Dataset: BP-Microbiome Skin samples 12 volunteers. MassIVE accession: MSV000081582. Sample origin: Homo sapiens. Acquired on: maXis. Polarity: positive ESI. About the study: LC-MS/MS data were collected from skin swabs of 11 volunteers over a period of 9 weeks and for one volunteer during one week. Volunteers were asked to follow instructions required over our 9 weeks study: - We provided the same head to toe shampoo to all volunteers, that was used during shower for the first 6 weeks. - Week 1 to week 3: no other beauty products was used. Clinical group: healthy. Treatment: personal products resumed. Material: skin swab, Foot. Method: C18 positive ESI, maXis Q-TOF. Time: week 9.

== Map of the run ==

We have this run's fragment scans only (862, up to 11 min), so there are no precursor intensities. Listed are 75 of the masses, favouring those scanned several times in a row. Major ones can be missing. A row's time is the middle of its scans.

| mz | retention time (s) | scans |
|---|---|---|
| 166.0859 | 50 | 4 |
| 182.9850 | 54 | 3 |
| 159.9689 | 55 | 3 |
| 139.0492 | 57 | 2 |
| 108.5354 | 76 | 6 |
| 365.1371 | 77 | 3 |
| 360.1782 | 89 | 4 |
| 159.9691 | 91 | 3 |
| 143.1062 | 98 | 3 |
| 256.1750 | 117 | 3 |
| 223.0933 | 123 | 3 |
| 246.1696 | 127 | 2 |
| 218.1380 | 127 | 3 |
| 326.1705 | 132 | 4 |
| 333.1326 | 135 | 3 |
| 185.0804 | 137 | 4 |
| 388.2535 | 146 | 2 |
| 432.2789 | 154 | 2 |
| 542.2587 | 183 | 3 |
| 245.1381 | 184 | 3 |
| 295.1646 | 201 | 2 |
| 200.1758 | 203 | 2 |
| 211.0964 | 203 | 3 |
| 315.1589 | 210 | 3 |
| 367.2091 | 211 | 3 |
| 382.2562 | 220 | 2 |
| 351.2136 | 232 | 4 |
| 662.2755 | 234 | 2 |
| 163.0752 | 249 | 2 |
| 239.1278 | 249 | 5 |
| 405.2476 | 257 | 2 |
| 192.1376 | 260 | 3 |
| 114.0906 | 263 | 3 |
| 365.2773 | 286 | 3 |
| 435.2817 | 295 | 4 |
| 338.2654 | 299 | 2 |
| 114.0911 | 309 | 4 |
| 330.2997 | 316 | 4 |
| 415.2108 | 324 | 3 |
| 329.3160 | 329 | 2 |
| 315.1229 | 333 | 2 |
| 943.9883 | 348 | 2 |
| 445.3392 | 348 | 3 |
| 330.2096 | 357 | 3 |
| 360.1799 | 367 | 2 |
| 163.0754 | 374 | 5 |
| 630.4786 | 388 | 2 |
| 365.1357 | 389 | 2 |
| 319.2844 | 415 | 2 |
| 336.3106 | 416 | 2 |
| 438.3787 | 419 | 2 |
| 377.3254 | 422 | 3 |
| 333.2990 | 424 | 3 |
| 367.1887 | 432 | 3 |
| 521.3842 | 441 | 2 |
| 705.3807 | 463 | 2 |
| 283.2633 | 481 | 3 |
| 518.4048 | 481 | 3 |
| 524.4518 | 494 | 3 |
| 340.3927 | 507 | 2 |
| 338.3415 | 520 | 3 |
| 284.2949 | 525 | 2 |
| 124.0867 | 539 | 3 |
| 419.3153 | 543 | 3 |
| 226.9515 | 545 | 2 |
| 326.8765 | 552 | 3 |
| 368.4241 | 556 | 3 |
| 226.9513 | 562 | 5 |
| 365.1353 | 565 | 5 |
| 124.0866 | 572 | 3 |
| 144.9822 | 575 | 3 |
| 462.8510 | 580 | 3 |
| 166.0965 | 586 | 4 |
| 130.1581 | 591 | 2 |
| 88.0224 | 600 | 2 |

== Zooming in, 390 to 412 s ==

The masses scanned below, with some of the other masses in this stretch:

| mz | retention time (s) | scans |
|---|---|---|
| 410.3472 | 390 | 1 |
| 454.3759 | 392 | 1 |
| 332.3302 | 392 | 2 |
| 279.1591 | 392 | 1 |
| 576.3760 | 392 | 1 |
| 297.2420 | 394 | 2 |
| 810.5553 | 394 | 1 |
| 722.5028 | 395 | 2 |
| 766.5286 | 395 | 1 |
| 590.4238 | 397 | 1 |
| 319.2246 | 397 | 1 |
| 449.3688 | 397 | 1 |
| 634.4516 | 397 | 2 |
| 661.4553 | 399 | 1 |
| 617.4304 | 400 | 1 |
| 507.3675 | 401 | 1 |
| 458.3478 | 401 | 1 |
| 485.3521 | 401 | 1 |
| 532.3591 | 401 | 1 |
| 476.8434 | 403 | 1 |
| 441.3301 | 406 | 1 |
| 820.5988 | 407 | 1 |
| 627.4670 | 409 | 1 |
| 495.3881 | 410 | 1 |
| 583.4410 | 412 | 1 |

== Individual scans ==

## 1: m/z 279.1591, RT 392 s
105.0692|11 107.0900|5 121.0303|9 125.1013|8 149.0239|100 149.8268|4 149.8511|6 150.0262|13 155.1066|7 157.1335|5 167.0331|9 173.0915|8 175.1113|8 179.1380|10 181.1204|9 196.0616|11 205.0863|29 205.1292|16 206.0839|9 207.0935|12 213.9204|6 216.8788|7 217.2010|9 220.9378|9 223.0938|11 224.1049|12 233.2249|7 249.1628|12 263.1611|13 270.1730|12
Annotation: Likely formula C16H22O4 ([M+H]+, ion C16H23O4+). Class: Benzene and substituted derivatives.
Peak formulas, by exact mass:
105.0692 C8H9+
149.0239 C8H5O3+
155.1066 C9H15O2+
167.0331 C8H7O4+
175.1113 C12H15O+
205.0863 C12H13O3+
Possible structures for C16H22O4 [M+H]+ (probability):
Dibutyl phthalate, CCCCOC(=O)c1ccccc1C(=O)OCCCC (0.09)
Diisobutyl phthalate, CC(C)COC(=O)c1ccccc1C(=O)OCC(C)C (0.06)
something else (0.85)

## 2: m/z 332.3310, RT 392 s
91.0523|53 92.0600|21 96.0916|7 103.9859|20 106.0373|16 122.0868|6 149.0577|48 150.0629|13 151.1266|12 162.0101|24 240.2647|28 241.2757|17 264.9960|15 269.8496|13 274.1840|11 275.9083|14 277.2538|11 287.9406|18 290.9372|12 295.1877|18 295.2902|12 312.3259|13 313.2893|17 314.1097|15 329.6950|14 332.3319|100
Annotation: Ion formula probably C23H42N+. Much of the strong signal is not assigned to this ion.

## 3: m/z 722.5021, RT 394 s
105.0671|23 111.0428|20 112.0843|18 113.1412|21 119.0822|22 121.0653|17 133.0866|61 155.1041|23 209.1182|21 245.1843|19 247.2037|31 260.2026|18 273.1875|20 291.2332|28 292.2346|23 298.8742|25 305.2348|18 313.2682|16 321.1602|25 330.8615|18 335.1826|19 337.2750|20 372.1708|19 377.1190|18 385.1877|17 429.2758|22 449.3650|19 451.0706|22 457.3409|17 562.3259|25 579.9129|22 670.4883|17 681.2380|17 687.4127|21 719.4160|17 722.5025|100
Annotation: Ion formula probably C37H72NO12+. This scan alone may not settle the call.

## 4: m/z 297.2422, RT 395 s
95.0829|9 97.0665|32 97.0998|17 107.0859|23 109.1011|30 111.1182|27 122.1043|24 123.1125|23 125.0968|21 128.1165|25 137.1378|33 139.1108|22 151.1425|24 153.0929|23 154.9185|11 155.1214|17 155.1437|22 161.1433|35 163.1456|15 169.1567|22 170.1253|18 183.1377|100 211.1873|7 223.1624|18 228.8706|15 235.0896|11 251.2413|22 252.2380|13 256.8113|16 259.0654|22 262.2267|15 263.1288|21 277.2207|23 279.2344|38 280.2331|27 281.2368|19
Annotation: Small ions: 109.1011 C8H13+, 107.0859 C8H11+, 97.0998 C7H13+.

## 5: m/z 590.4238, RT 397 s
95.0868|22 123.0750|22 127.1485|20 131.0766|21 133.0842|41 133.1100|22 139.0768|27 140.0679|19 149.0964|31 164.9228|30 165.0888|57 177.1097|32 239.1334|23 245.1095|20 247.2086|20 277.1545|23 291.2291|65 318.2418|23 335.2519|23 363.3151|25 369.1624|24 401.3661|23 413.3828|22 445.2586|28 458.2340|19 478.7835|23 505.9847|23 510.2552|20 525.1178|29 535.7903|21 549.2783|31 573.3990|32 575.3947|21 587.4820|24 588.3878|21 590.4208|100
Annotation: Ion formula probably C31H60NO9+. Much of the strong signal is not assigned to this ion.

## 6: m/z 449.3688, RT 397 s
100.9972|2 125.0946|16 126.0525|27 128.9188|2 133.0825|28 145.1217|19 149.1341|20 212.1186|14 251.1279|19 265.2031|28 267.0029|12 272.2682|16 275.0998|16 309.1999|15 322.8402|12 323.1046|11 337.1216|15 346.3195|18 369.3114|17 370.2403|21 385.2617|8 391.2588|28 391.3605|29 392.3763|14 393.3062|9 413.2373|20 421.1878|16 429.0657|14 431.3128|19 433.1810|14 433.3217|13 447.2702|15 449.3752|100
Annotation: Ion formula probably C25H50N2NaO3+. This scan alone may not settle the call. Much of the strong signal is not assigned to this ion.

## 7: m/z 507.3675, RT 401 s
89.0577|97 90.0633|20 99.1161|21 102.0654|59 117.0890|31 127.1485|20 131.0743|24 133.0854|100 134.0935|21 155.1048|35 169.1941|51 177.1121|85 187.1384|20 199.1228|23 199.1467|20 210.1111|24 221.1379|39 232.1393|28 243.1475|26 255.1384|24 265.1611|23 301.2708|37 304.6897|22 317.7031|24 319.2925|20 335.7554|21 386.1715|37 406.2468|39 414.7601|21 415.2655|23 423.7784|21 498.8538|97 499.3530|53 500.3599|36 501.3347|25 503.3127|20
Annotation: Small ions: 169.1941 C12H25+, 127.1485 C9H19+, 99.1161 C7H15+.

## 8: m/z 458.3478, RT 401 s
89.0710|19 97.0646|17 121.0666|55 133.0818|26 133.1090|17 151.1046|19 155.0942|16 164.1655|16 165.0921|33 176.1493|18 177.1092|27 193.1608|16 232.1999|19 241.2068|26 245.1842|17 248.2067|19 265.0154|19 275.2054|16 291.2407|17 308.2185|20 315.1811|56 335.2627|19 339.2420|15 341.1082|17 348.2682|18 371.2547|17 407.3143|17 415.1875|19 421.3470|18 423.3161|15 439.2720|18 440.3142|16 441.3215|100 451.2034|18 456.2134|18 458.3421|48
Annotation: Ion formula probably C25H48NO6+. This scan alone may not settle the call. Much of the strong signal is not assigned to this ion.

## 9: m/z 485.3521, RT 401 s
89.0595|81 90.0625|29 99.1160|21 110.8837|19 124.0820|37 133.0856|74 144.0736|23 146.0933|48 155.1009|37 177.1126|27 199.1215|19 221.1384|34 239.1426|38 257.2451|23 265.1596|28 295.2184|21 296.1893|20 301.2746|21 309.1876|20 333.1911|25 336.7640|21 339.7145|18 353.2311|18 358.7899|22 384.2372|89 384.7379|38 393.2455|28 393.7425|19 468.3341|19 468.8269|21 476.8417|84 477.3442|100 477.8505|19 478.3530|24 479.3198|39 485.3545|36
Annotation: Ion formula probably C27H49O7+. Another ion of the same compound would help confirm this. Much of the strong signal is not assigned to this ion.

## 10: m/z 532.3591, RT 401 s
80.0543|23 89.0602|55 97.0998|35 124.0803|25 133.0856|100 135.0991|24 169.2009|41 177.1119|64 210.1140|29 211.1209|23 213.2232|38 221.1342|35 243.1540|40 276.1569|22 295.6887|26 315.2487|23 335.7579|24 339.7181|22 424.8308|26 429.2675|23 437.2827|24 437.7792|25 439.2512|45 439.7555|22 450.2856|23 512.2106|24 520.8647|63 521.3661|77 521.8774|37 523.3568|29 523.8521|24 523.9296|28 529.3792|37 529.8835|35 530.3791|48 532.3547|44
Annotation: Small ions: 97.0998 C7H13+, 89.0602 C4H9O2+.

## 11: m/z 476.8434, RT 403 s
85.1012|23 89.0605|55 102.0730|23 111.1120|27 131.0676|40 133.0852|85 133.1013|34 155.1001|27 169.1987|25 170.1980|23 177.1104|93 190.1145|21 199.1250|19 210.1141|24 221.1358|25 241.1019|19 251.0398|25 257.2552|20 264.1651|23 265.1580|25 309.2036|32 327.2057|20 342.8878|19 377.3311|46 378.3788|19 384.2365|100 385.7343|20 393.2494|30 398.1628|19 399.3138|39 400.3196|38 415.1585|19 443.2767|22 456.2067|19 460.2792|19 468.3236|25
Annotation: Small ions: 133.1013 C10H13+, 89.0605 C4H9O2+, 85.1012 C6H13+.

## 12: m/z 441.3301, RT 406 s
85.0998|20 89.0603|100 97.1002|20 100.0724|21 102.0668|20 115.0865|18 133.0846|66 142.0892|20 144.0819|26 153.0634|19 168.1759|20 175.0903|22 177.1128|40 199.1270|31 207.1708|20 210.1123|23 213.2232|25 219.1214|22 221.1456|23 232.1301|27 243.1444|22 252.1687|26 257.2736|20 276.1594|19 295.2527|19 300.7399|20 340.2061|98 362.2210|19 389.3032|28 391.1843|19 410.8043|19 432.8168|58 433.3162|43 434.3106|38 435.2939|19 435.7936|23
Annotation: Small ions: 168.1759 C11H22N+, 115.0865 C5H11N2O+, 97.1002 C7H13+, 89.0603 C4H9O2+, 85.0998 C6H13+.

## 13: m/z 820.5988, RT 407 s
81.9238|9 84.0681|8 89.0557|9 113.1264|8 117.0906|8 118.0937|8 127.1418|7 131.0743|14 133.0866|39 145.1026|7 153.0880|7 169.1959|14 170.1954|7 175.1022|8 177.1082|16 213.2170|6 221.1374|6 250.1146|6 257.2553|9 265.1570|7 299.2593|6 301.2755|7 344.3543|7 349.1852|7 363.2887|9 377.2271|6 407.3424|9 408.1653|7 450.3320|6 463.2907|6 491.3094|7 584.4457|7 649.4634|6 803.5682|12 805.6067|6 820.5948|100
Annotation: Precursor loses NH3 to 803.5682. Small ions: 169.1959 C12H25+.

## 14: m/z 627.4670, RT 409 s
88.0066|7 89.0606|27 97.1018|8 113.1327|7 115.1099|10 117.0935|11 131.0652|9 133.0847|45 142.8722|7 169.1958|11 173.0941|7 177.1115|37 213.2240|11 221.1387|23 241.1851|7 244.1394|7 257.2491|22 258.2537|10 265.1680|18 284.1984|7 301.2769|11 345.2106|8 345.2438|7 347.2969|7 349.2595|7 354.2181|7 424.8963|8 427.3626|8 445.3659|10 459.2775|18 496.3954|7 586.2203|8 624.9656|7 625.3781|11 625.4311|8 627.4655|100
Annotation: [M+H]+ of C32H66O11; a weak lead is CCCCCCCCCCCCOCCOCCOCCOCCOCCOCCOCCOCCOCCOCCO or something close to it.
Peak formulas, by exact mass:
89.0606 C4H9O2+
97.1018 C7H13+
113.1327 C8H17+
133.0847 C6H13O3+
169.1958 C12H25+
177.1115 C8H17O4+
221.1387 C10H21O5+
257.2491 C16H33O2+
349.2595 C18H37O6+
459.2775 C20H43O11+
627.4655 C32H67O11+ precursor

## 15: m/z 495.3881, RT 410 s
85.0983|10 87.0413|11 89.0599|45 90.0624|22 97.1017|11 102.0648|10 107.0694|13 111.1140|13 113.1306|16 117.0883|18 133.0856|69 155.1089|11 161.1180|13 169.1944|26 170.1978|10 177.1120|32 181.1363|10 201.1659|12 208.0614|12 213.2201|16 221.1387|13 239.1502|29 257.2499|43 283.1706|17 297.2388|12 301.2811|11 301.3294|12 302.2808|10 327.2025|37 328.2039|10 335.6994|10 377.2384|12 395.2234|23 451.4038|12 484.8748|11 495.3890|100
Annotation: Likely formula C26H54O8 ([M+H]+, ion C26H55O8+).

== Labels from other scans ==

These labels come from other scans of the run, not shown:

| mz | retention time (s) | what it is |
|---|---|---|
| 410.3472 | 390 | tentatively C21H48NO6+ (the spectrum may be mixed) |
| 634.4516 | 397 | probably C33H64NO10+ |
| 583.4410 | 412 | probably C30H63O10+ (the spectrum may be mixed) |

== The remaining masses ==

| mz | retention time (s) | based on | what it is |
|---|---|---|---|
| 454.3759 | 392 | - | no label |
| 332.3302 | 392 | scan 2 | tentatively C23H42N+ (the spectrum may be mixed) |
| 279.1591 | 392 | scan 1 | probably C16H22O4 [M+H]+ |
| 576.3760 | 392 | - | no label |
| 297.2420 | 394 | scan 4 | no label |
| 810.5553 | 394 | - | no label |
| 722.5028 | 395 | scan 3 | tentatively C37H72NO12+ |
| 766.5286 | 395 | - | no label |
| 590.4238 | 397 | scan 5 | tentatively C31H60NO9+ (the spectrum may be mixed) |
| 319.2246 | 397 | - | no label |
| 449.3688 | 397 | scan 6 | tentatively C25H50N2NaO3+ (the spectrum may be mixed) |
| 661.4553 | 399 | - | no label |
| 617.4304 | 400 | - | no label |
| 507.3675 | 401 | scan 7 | no label |
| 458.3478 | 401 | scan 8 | tentatively C25H48NO6+ (the spectrum may be mixed) |
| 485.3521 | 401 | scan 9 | tentatively C27H49O7+ (the spectrum may be mixed) |
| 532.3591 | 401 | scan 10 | no label |
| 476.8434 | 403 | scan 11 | no label |
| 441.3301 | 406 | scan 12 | no label |
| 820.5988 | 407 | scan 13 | no label |
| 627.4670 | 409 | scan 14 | tentatively CCCCCCCCCCCCOCCOCCOCCOCCOCCOCCOCCOCCOCCOCCO or an isomer, C32H66O11 [M+H]+, usually a lab contaminant |
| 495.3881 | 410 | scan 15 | probably C26H54O8 [M+H]+ |